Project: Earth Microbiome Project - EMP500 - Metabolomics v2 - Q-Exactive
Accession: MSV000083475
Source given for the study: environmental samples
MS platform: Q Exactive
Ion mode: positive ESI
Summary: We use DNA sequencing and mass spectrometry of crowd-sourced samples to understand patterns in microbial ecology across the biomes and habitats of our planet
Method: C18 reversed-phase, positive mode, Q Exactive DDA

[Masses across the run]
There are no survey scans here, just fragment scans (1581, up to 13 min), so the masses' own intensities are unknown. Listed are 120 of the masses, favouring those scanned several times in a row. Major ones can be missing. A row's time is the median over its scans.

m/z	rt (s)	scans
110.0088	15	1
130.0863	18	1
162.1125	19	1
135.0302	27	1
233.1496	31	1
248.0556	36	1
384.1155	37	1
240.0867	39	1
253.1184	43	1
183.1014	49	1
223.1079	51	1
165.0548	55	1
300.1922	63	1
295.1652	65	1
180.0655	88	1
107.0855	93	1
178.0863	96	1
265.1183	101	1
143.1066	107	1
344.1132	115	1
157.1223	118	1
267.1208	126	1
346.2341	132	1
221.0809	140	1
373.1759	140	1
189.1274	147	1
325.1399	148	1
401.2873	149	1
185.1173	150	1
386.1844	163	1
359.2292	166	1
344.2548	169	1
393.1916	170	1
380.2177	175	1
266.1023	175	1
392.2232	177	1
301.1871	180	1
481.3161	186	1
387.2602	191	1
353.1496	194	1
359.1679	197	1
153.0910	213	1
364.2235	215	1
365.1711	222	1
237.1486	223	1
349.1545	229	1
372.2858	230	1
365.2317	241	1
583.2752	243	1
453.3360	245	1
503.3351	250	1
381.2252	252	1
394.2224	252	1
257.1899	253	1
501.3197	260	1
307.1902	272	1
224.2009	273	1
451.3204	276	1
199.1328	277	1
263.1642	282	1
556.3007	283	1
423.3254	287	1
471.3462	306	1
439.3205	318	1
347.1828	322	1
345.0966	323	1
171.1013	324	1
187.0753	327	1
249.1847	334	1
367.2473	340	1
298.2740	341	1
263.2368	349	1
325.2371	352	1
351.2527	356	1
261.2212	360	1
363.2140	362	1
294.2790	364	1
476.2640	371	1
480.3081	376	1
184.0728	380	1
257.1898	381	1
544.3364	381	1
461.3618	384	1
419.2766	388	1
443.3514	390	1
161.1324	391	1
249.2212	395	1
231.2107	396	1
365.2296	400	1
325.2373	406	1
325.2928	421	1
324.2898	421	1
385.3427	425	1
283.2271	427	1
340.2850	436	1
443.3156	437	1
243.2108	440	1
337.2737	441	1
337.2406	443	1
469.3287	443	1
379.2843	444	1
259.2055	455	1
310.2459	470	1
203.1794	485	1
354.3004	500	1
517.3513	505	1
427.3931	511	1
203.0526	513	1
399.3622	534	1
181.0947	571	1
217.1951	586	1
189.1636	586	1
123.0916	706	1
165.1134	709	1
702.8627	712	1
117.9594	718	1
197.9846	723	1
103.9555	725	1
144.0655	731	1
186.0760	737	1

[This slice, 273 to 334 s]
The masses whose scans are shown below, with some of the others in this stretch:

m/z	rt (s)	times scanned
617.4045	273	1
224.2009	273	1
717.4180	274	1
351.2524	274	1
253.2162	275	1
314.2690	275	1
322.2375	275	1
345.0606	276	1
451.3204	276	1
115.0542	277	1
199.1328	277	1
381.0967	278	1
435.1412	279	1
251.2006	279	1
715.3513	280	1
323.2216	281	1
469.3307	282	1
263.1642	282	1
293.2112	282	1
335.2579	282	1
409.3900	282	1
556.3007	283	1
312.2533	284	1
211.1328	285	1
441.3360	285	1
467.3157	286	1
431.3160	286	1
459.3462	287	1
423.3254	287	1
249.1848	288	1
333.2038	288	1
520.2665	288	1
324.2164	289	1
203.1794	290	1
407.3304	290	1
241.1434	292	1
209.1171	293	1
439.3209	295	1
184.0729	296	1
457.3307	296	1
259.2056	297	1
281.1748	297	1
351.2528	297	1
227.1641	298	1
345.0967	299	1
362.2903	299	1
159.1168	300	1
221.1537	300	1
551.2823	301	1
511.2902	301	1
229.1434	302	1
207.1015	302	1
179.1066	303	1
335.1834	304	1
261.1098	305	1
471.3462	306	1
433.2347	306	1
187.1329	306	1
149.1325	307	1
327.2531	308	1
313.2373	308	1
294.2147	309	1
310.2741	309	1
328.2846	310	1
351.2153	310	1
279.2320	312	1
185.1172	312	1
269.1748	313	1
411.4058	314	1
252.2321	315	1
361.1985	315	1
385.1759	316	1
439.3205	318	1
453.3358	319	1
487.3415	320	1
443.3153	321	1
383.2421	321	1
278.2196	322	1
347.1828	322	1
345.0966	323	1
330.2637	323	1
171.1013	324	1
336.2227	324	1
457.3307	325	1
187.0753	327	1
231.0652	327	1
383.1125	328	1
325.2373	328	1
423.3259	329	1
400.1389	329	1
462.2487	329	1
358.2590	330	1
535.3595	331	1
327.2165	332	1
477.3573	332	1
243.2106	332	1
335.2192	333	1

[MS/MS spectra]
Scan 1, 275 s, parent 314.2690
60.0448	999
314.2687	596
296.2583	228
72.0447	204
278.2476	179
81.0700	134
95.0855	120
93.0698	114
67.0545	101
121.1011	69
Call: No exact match. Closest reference: 3-hydroxyhexadecanoyl glycine, CCCCCCCCCCCCCC(O)CC(=O)NCC(=O)O ([M+H]+ 330.2639), shifted by -15.9949 (-O). That gives C18H35NO3 ([M+H]+). Treat the relationship as a lead only.
Annotated peaks:
  m/z 60.0448 C2H6NO+
  m/z 67.0545 C5H7+
  m/z 81.0700 C6H9+
  m/z 93.0698 C7H9+
  m/z 95.0855 C7H11+
  m/z 296.2583 C18H34NO2+ (loss of H2O)
  m/z 314.2687 C18H36NO3+ precursor

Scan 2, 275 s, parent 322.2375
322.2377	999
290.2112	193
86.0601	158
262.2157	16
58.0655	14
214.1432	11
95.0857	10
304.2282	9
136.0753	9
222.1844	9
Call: The ion is C19H32NO3+.
Chance of each structure for C19H31NO3 [M+H]+:
  methyl 12-(4-hydroxyanilino)dodecanoate, COC(=O)CCCCCCCCCCCNc1ccc(O)cc1 (0.15)
  methyl 12-(5-hydroxy-6-methyl-2-pyridinyl)dodecanoate, COC(=O)CCCCCCCCCCCc1ccc(O)c(C)n1 (0.03)
  13-O-methylviriditin, CCCCC(C=C(C)C=CC=CC(=O)N1CCCC1CO)OC (0.03)
  not listed (0.79)
Annotated peaks:
  m/z 58.0655 C3H8N+
  m/z 86.0601 C4H8NO+
  m/z 95.0857 C7H11+
  m/z 136.0753 C8H10NO+
  m/z 214.1432 C11H20NO3+
  m/z 222.1844 C14H24NO+
  m/z 262.2157 C17H28NO+ (loss of C2H4O2)
  m/z 290.2112 C18H28NO2+ (loss of CH4O)
  m/z 322.2377 C19H32NO3+ precursor

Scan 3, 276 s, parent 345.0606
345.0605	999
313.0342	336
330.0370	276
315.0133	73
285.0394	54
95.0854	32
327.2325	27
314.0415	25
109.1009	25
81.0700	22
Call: The ion is C17H13O8+. Class: Tannins.
Annotated peaks:
  m/z 285.0394 C15H9O6+ (loss of C2H4O2)
  m/z 313.0342 C16H9O7+ (loss of CH4O)
  m/z 330.0370 C16H10O8+•
  m/z 345.0605 C17H13O8+ precursor

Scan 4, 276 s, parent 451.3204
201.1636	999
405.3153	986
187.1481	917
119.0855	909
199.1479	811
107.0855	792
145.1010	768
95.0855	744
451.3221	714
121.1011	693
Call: The ion is C30H43O3+. Class: Prenol lipids.
Annotated peaks:
  m/z 95.0855 C7H11+
  m/z 107.0855 C8H11+
  m/z 119.0855 C9H11+
  m/z 145.1010 C11H13+
  m/z 187.1481 C14H19+
  m/z 199.1479 C15H19+
  m/z 201.1636 C15H21+
  m/z 405.3153 C29H41O+ (loss of CH2O2)
  m/z 451.3221 C30H43O3+ precursor

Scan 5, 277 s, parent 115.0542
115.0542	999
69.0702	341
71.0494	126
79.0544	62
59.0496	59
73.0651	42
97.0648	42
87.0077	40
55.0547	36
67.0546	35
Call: The ion is C9H7+. Possibly formed in the source.

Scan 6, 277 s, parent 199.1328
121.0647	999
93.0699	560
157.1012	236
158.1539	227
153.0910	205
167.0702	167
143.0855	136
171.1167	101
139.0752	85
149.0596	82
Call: The ion is C11H19O3+.
Annotated peaks:
  m/z 93.0699 C7H9+
  m/z 121.0647 C8H9O+
  m/z 139.0752 C8H11O2+ (loss of C3H8O)
  m/z 153.0910 C9H13O2+ (loss of C2H6O)

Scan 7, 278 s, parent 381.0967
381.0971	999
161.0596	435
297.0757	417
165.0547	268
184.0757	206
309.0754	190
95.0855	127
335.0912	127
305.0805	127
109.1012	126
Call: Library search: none. Candidate ion formulas, none certain: C13H21N2O9S+ 0.18. Neutral losses: CH2O2 to 335.0912. Small ions: 109.1012 C8H13+, 95.0855 C7H11+.

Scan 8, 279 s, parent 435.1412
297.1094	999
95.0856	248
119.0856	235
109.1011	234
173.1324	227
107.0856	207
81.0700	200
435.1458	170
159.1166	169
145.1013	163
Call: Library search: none. Candidate ion formulas, none certain: C18H28O10P+ 0.51; C23H24NaO7+ 0.30. Top candidate: [M+H]+ of C18H27O10P. Assuming C18H28O10P+: assigned product ions: 297.1094 C11H22O7P+, 173.1324 C13H17+, 159.1166 C12H15+, 145.1013 C11H13+, 119.0856 C9H11+, 109.1011 C8H13+, 107.0856 C8H11+, 95.0856 C7H11+, 81.0700 C6H9+.

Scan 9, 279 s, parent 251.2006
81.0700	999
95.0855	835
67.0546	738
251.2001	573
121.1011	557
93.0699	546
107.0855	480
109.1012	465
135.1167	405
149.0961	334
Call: The ion is C16H27O2+. Class: Fatty Acyls.
Annotated peaks:
  m/z 67.0546 C5H7+
  m/z 81.0700 C6H9+
  m/z 93.0699 C7H9+
  m/z 95.0855 C7H11+
  m/z 107.0855 C8H11+
  m/z 109.1012 C8H13+
  m/z 149.0961 C10H13O+
  m/z 251.2001 C16H27O2+ precursor

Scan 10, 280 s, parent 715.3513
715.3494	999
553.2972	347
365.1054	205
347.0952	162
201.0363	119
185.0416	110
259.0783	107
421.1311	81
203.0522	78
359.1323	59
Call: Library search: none. No formula scored well. Neutral losses: C6H10O5 to 553.2972.

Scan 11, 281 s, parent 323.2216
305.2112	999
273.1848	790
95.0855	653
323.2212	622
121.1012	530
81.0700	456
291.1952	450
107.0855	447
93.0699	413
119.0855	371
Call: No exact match. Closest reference: FA 18:3;O2 ([M+H-H2O]+ 293.2111), shifted by +30.0106 (+CH2O). Ion formula C19H31O4+. Treat the relationship as a lead only.
Annotated peaks:
  m/z 81.0700 C6H9+
  m/z 93.0699 C7H9+
  m/z 95.0855 C7H11+
  m/z 107.0855 C8H11+
  m/z 119.0855 C9H11+
  m/z 305.2112 C19H29O3+ (loss of H2O)
  m/z 323.2212 C19H31O4+ precursor

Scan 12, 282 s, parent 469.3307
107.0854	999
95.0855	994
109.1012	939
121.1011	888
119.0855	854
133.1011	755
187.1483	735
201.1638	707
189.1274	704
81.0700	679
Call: The ion is C30H45O4+. Class: Prenol lipids.
Annotated peaks:
  m/z 81.0700 C6H9+
  m/z 95.0855 C7H11+
  m/z 107.0854 C8H11+
  m/z 109.1012 C8H13+
  m/z 119.0855 C9H11+
  m/z 187.1483 C14H19+
  m/z 189.1274 C13H17O+
  m/z 201.1638 C15H21+

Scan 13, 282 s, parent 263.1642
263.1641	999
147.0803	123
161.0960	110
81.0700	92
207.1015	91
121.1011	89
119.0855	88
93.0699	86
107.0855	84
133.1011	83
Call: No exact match. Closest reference: 4-hydroxy-6-[2-(2-methyl-1,2,4a,5,6,7,8,8a-octahydronaphthalen-1-yl)ethyl]oxan-2-one, CC1C=CC2CCCCC2C1CCC1CC(O)CC(=O)O1 ([M+H]+ 293.2111), shifted by -30.0470 (-C2H6). Formula C16H22O3, [M+H]+. The scaffold is a hypothesis.
Annotated peaks:
  m/z 81.0700 C6H9+
  m/z 93.0699 C7H9+
  m/z 107.0855 C8H11+
  m/z 119.0855 C9H11+
  m/z 147.0803 C10H11O+
  m/z 161.0960 C11H13O+
  m/z 263.1641 C16H23O3+ precursor

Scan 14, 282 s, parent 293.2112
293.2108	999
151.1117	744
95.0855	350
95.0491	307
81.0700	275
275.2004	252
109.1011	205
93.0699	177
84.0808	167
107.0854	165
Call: Precursor ion composition C18H29O3+; no structure assigned.
Annotated peaks:
  m/z 81.0700 C6H9+
  m/z 93.0699 C7H9+
  m/z 95.0491 C6H7O+
  m/z 95.0855 C7H11+
  m/z 107.0854 C8H11+
  m/z 109.1011 C8H13+
  m/z 151.1117 C10H15O+
  m/z 275.2004 C18H27O2+ (loss of H2O)
  m/z 293.2108 C18H29O3+ precursor

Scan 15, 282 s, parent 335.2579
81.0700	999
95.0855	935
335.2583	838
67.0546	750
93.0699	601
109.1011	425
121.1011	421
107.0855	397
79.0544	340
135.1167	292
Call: The ion is C21H35O3+.
Annotated peaks:
  m/z 67.0546 C5H7+
  m/z 79.0544 C6H7+
  m/z 81.0700 C6H9+
  m/z 93.0699 C7H9+
  m/z 95.0855 C7H11+
  m/z 107.0855 C8H11+
  m/z 109.1011 C8H13+
  m/z 335.2583 C21H35O3+ precursor

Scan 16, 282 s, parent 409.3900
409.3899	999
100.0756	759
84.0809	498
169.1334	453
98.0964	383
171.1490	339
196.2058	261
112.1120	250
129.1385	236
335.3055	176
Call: C24H49N4O+; most likely C24H48N4O as [M+H]+. No structure assigned.
Chance of each structure for C24H48N4O [M+H]+:
  CCC=CCCCCCCCC1CC(=O)NCCCNCCCCNCCCN1 (in silico) (0.12)
  not listed (0.88)
Annotated peaks:
  m/z 84.0809 C5H10N+
  m/z 98.0964 C6H12N+
  m/z 100.0756 C5H10NO+
  m/z 112.1120 C7H14N+
  m/z 129.1385 C7H17N2+
  m/z 169.1334 C9H17N2O+
  m/z 171.1490 C9H19N2O+
  m/z 196.2058 C13H26N+
  m/z 335.3055 C21H39N2O+ (loss of C3H10N2)
  m/z 409.3899 C24H49N4O+ precursor

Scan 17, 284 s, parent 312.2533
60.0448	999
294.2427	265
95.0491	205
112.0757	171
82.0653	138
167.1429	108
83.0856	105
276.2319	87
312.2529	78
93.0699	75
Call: The ion is C18H34NO3+.
Annotated peaks:
  m/z 60.0448 C2H6NO+
  m/z 82.0653 C5H8N+
  m/z 83.0856 C6H11+
  m/z 93.0699 C7H9+
  m/z 95.0491 C6H7O+
  m/z 112.0757 C6H10NO+
  m/z 167.1429 C11H19O+
  m/z 276.2319 C18H30NO+ (loss of 2 H2O)
  m/z 294.2427 C18H32NO2+ (loss of H2O)
  m/z 312.2529 C18H34NO3+ precursor

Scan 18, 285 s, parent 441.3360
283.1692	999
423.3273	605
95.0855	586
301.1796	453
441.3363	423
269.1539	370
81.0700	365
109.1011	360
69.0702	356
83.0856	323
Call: The ion is C29H45O3+.
Annotated peaks:
  m/z 69.0702 C5H9+
  m/z 81.0700 C6H9+
  m/z 83.0856 C6H11+
  m/z 95.0855 C7H11+
  m/z 109.1011 C8H13+
  m/z 269.1539 C18H21O2+
  m/z 283.1692 C19H23O2+
  m/z 301.1796 C19H25O3+
  m/z 441.3363 C29H45O3+ precursor

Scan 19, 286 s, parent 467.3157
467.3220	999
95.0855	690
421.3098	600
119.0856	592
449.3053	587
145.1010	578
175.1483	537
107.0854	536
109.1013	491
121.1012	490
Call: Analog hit: Asiatic Acid | CC1CCC2(C(=O)O)CCC3(C)C(=CCC4C5(C)CC(O)C(O)C(C)(CO)C5CCC43C)C2C1C | [M+H-H2O]+ | delta -4.0313 | -H4. That gives C30H43O4+. The link is tentative.
Annotated peaks:
  m/z 95.0855 C7H11+
  m/z 107.0854 C8H11+
  m/z 109.1013 C8H13+
  m/z 119.0856 C9H11+
  m/z 145.1010 C11H13+
  m/z 175.1483 C13H19+
  m/z 421.3098 C29H41O2+ (loss of CH2O2)
  m/z 449.3053 C30H41O3+ (loss of H2O)

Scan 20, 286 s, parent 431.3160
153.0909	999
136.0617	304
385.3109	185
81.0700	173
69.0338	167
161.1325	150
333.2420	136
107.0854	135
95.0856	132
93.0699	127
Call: The ion is C27H43O4+.
Annotated peaks:
  m/z 69.0338 C4H5O+
  m/z 81.0700 C6H9+
  m/z 93.0699 C7H9+
  m/z 95.0856 C7H11+
  m/z 107.0854 C8H11+
  m/z 153.0909 C9H13O2+
  m/z 161.1325 C12H17+
  m/z 333.2420 C21H33O3+ (loss of C6H10O)
  m/z 385.3109 C26H41O2+ (loss of CH2O2)

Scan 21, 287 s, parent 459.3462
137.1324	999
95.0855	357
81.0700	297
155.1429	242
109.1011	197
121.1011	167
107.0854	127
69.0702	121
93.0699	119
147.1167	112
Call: The ion is C29H47O4+.
Annotated peaks:
  m/z 69.0702 C5H9+
  m/z 81.0700 C6H9+
  m/z 93.0699 C7H9+
  m/z 95.0855 C7H11+
  m/z 107.0854 C8H11+
  m/z 109.1011 C8H13+
  m/z 137.1324 C10H17+
  m/z 155.1429 C10H19O+

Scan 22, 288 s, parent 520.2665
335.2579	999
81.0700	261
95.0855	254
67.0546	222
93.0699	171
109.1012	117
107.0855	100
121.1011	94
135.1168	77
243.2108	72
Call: The ion is C24H43NO9P+. Class: Glycerophospholipids.
Annotated peaks:
  m/z 67.0546 C5H7+
  m/z 81.0700 C6H9+
  m/z 93.0699 C7H9+
  m/z 95.0855 C7H11+
  m/z 107.0855 C8H11+
  m/z 109.1012 C8H13+
  m/z 243.2108 C18H27+
  m/z 335.2579 C21H35O3+

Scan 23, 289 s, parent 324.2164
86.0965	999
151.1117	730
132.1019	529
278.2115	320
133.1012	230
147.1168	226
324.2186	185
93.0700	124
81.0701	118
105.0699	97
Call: Level 2: JA-L-Ile | C18H29NO4 | [M+H]+ | CCC=CCC1C(=O)CCC1CC(=O)NC(C(=O)O)C(C)CC Regioisomers cannot be ruled out by MS2. Class: Organic acids and derivatives / Carboxylic acids and derivatives.
Annotated peaks:
  m/z 81.0701 C6H9+
  m/z 86.0965 C5H12N+
  m/z 93.0700 C7H9+
  m/z 105.0699 C8H9+
  m/z 132.1019 C6H14NO2+
  m/z 151.1117 C10H15O+
  m/z 278.2115 C17H28NO2+ (loss of CH2O2)
  m/z 324.2186 C18H30NO4+ precursor

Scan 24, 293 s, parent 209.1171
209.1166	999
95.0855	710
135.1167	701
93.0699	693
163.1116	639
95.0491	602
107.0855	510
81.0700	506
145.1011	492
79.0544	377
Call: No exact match. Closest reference: FA 18:3;O2 ([M+H-H2O]+ 293.2111), shifted by -84.0939 (-C6H12). That gives C12H17O3+. The link is tentative.
Annotated peaks:
  m/z 79.0544 C6H7+
  m/z 81.0700 C6H9+
  m/z 93.0699 C7H9+
  m/z 95.0491 C6H7O+
  m/z 95.0855 C7H11+
  m/z 107.0855 C8H11+
  m/z 145.1011 C11H13+ (loss of CH2O2 + H2O)
  m/z 163.1116 C11H15O+ (loss of CH2O2)
  m/z 209.1166 C12H17O3+ precursor

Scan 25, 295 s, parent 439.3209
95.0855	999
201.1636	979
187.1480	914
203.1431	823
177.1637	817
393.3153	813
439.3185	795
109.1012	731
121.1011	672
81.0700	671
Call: Level 3: related to the [M+H-H2O]+ ion of 3-Hydroxy-11-ursen-28,13-olide, CC1CCC23CCC4(C)C5(C)CCC6C(C)(C)C(O)CCC6(C)C5C=CC4(OC2=O)C3C1C, with +O -CH2 (+1.9793 Da). Ion formula C29H43O3+. The scaffold is a hypothesis.
Annotated peaks:
  m/z 81.0700 C6H9+
  m/z 95.0855 C7H11+
  m/z 109.1012 C8H13+
  m/z 177.1637 C13H21+
  m/z 187.1480 C14H19+
  m/z 201.1636 C15H21+
  m/z 203.1431 C14H19O+
  m/z 393.3153 C28H41O+ (loss of CH2O2)
  m/z 439.3185 C29H43O3+ precursor

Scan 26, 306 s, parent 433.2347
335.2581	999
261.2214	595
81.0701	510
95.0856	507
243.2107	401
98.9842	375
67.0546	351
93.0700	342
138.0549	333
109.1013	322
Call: C21H38O7P+; most likely C21H37O7P as [M+H]+. No structure assigned. Class: Glycerophospholipids.
Annotated peaks:
  m/z 67.0546 C5H7+
  m/z 81.0701 C6H9+
  m/z 93.0700 C7H9+
  m/z 95.0856 C7H11+
  m/z 98.9842 H4O4P+
  m/z 109.1013 C8H13+
  m/z 243.2107 C18H27+
  m/z 261.2214 C18H29O+
  m/z 335.2581 C21H35O3+ (loss of H3PO4)

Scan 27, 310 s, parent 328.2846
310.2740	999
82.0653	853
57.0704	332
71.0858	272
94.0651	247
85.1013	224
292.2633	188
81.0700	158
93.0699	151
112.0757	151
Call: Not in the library, but it fragments like SPB 17:1;O2 offset by +42.0106 = +C2H2O. Formula C19H37NO3, [M+H]+. The scaffold is a hypothesis.
Annotated peaks:
  m/z 57.0704 C4H9+
  m/z 71.0858 C5H11+
  m/z 81.0700 C6H9+
  m/z 82.0653 C5H8N+
  m/z 85.1013 C6H13+
  m/z 93.0699 C7H9+
  m/z 112.0757 C6H10NO+
  m/z 292.2633 C19H34NO+ (loss of 2 H2O)
  m/z 310.2740 C19H36NO2+ (loss of H2O)

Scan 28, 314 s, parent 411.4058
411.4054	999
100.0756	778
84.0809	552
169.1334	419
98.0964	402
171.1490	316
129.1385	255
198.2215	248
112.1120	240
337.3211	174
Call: C24H51N4O+; most likely C24H50N4O as [M+H]+. No structure assigned.
Chance of each structure for C24H50N4O [M+H]+:
  8-undecyl-1,5,9,13-tetrazacycloheptadecan-6-one, CCCCCCCCCCCC1CC(=O)NCCCNCCCCNCCCN1 (0.12)
  not listed (0.88)
Annotated peaks:
  m/z 84.0809 C5H10N+
  m/z 98.0964 C6H12N+
  m/z 100.0756 C5H10NO+
  m/z 112.1120 C7H14N+
  m/z 129.1385 C7H17N2+
  m/z 169.1334 C9H17N2O+
  m/z 171.1490 C9H19N2O+
  m/z 198.2215 C13H28N+
  m/z 337.3211 C21H41N2O+ (loss of C3H10N2)
  m/z 411.4054 C24H51N4O+ precursor

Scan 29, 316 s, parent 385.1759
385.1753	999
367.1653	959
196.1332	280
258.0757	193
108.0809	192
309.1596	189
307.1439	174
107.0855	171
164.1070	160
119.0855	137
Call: C21H25N2O5+; most likely C21H24N2O5 as [M+H]+. No structure assigned.
Annotated peaks:
  m/z 107.0855 C8H11+
  m/z 108.0809 C7H10N+
  m/z 119.0855 C9H11+
  m/z 164.1070 C10H14NO+
  m/z 196.1332 C11H18NO2+
  m/z 258.0757 C14H12NO4+
  m/z 307.1439 C19H19N2O2+ (loss of C2H6O3)
  m/z 309.1596 C19H21N2O2+ (loss of C2H4O3)
  m/z 367.1653 C21H23N2O4+ (loss of H2O)
  m/z 385.1753 C21H25N2O5+ precursor

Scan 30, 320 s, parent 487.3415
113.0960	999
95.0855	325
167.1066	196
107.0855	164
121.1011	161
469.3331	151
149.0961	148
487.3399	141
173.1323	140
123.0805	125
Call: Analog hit: a known compound | CC1(C(=O)O)CCC2(C)CCC3(C)C(=C2C1)CC(=O)C1C2(C)CCC(=O)C(C)(C)C2CCC13C | [M+H]+ | delta +18.0106 | +H2O. Ion formula C30H47O5+. The formula is firmer than the structure.
Annotated peaks:
  m/z 95.0855 C7H11+
  m/z 107.0855 C8H11+
  m/z 113.0960 C7H13O+
  m/z 123.0805 C8H11O+
  m/z 149.0961 C10H13O+
  m/z 167.1066 C10H15O2+
  m/z 173.1323 C13H17+
  m/z 487.3399 C30H47O5+ precursor

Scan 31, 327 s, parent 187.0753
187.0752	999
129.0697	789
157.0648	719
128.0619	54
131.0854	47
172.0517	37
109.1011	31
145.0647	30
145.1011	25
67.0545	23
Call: The ion is C12H11O2+.
Annotated peaks:
  m/z 129.0697 C10H9+ (loss of C2H2O2)
  m/z 131.0854 C10H11+ (loss of C2O2)
  m/z 157.0648 C11H9O+ (loss of CH2O)
  m/z 187.0752 C12H11O2+ precursor

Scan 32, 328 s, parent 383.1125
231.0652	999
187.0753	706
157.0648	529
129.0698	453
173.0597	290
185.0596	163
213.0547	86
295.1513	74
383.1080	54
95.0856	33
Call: The ion is C21H19O7+. Class: Lignan lactones.
Annotated peaks:
  m/z 129.0698 C10H9+
  m/z 157.0648 C11H9O+
  m/z 173.0597 C11H9O2+
  m/z 185.0596 C12H9O2+
  m/z 187.0753 C12H11O2+
  m/z 213.0547 C13H9O3+
  m/z 231.0652 C13H11O4+
  m/z 383.1080 C21H19O7+ precursor

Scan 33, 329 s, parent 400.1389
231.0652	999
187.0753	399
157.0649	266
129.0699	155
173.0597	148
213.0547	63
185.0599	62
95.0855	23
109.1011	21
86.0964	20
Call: The ion is C21H22NO7+. Class: Lignan lactones.
Annotated peaks:
  m/z 129.0699 C10H9+
  m/z 157.0649 C11H9O+
  m/z 173.0597 C11H9O2+
  m/z 185.0599 C12H9O2+
  m/z 187.0753 C12H11O2+
  m/z 213.0547 C13H9O3+
  m/z 231.0652 C13H11O4+

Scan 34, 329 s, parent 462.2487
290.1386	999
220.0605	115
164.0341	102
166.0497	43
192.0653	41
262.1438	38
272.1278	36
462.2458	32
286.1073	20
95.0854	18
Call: Best ion formula, uncertain: C25H36NO7+.
Annotated peaks:
  m/z 164.0341 C8H6NO3+
  m/z 166.0497 C8H8NO3+
  m/z 192.0653 C10H10NO3+
  m/z 220.0605 C11H10NO4+
  m/z 290.1386 C16H20NO4+
  m/z 462.2458 C25H36NO7+ precursor

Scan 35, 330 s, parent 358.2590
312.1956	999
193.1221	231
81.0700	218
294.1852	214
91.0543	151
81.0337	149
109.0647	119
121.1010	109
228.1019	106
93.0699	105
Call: C19H36NO5+; most likely C19H32O5 as [M+NH4]+. No structure assigned.
Annotated peaks:
  m/z 81.0337 C5H5O+
  m/z 81.0700 C6H9+
  m/z 91.0543 C7H7+
  m/z 93.0699 C7H9+
  m/z 109.0647 C7H9O+
  m/z 193.1221 C12H17O2+

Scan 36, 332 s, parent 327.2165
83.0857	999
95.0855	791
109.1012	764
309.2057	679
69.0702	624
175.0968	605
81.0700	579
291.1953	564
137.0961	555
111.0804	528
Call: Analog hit: FA 18:3;O | [M+H]+ | delta +31.9898 | +O2. Likely C18H30O5, observed as [M+H]+. The formula is firmer than the structure.
Annotated peaks:
  m/z 69.0702 C5H9+
  m/z 81.0700 C6H9+
  m/z 83.0857 C6H11+
  m/z 95.0855 C7H11+
  m/z 109.1012 C8H13+
  m/z 137.0961 C9H13O+
  m/z 309.2057 C18H29O4+ (loss of H2O)

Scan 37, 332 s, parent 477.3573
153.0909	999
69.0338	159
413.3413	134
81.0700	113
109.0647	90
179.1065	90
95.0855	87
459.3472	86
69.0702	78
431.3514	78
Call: The ion is C29H49O5+.
Annotated peaks:
  m/z 69.0338 C4H5O+
  m/z 69.0702 C5H9+
  m/z 81.0700 C6H9+
  m/z 95.0855 C7H11+
  m/z 109.0647 C7H9O+
  m/z 153.0909 C9H13O2+
  m/z 179.1065 C11H15O2+
  m/z 413.3413 C28H45O2+ (loss of CH2O2 + H2O)
  m/z 431.3514 C28H47O3+ (loss of CH2O2)
  m/z 459.3472 C29H47O4+ (loss of H2O)

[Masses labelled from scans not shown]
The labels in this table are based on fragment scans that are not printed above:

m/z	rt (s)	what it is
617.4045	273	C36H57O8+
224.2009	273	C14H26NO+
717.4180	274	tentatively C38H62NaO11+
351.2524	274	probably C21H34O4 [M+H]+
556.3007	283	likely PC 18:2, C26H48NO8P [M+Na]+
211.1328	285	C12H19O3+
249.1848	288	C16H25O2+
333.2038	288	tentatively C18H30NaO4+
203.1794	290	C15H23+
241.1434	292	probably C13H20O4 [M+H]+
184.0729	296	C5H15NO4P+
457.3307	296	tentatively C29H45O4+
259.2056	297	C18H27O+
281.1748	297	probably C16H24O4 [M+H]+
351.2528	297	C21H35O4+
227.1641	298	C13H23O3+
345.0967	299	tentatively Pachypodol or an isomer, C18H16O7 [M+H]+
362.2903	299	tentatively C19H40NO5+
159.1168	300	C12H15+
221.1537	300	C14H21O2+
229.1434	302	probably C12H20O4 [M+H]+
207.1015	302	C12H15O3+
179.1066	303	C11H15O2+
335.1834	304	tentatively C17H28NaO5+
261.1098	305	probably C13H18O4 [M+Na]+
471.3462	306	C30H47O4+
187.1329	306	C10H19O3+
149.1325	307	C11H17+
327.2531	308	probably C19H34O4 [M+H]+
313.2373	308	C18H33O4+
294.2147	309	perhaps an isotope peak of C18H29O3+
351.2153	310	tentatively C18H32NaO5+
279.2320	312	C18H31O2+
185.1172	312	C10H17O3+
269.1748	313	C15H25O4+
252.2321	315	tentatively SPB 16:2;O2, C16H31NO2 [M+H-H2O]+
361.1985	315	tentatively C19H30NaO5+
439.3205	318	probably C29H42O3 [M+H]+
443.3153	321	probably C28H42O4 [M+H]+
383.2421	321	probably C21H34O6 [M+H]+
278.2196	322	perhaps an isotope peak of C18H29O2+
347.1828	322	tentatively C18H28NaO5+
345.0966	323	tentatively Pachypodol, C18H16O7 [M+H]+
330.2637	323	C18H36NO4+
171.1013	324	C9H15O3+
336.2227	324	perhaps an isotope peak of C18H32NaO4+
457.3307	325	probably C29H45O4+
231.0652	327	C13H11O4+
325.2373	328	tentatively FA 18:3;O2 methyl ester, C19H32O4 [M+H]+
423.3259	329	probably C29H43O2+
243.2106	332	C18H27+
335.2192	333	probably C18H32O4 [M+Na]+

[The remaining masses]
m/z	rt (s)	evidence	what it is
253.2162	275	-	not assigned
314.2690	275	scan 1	probably C18H35NO3 [M+H]+
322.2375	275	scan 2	C19H32NO3+
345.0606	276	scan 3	C17H13O8+
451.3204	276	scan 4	C30H43O3+
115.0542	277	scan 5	probably C9H7+
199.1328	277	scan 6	C11H19O3+
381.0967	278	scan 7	not assigned
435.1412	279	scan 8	not assigned
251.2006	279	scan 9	C16H27O2+
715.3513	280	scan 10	not assigned
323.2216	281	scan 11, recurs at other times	C19H31O4+ (perhaps background, or a peak's tail)
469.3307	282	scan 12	C30H45O4+
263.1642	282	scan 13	probably C16H22O3 [M+H]+
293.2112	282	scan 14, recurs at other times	C18H29O3+ (perhaps background, or a peak's tail)
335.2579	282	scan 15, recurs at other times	C21H35O3+ (perhaps background, or a peak's tail)
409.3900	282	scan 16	probably C24H48N4O [M+H]+
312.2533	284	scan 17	C18H34NO3+
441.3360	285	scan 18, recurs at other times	C29H45O3+ (perhaps background, or a peak's tail)
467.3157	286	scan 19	C30H43O4+
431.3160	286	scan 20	C27H43O4+
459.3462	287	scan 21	C29H47O4+
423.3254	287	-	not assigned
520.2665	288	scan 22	C24H43NO9P+
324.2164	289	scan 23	putatively JA-L-Ile or an isomer, C18H29NO4 [M+H]+
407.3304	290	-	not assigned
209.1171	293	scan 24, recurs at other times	C12H17O3+ (perhaps background, or a peak's tail)
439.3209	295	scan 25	C29H43O3+
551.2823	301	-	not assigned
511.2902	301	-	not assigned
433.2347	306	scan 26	probably C21H37O7P [M+H]+
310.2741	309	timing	probably [M+H-H2O]+ of the molecule that gives 328.2846 (C19H37NO3)
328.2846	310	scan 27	probably C19H37NO3 [M+H]+
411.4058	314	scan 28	probably C24H50N4O [M+H]+
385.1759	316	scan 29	probably C21H24N2O5 [M+H]+
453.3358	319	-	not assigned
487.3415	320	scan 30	C30H47O5+
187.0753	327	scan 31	C12H11O2+
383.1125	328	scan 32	C21H19O7+
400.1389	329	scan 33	C21H22NO7+
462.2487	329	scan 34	tentatively C25H36NO7+
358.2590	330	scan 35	probably C19H32O5 [M+NH4]+
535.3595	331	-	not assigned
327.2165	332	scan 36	probably C18H30O5 [M+H]+
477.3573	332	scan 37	C29H49O5+

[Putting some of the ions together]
- At 310 s, 2 masses probably come from one molecule, C19H37NO3: 328.2846 [M+H]+ and 310.2741 [M+H-H2O]+.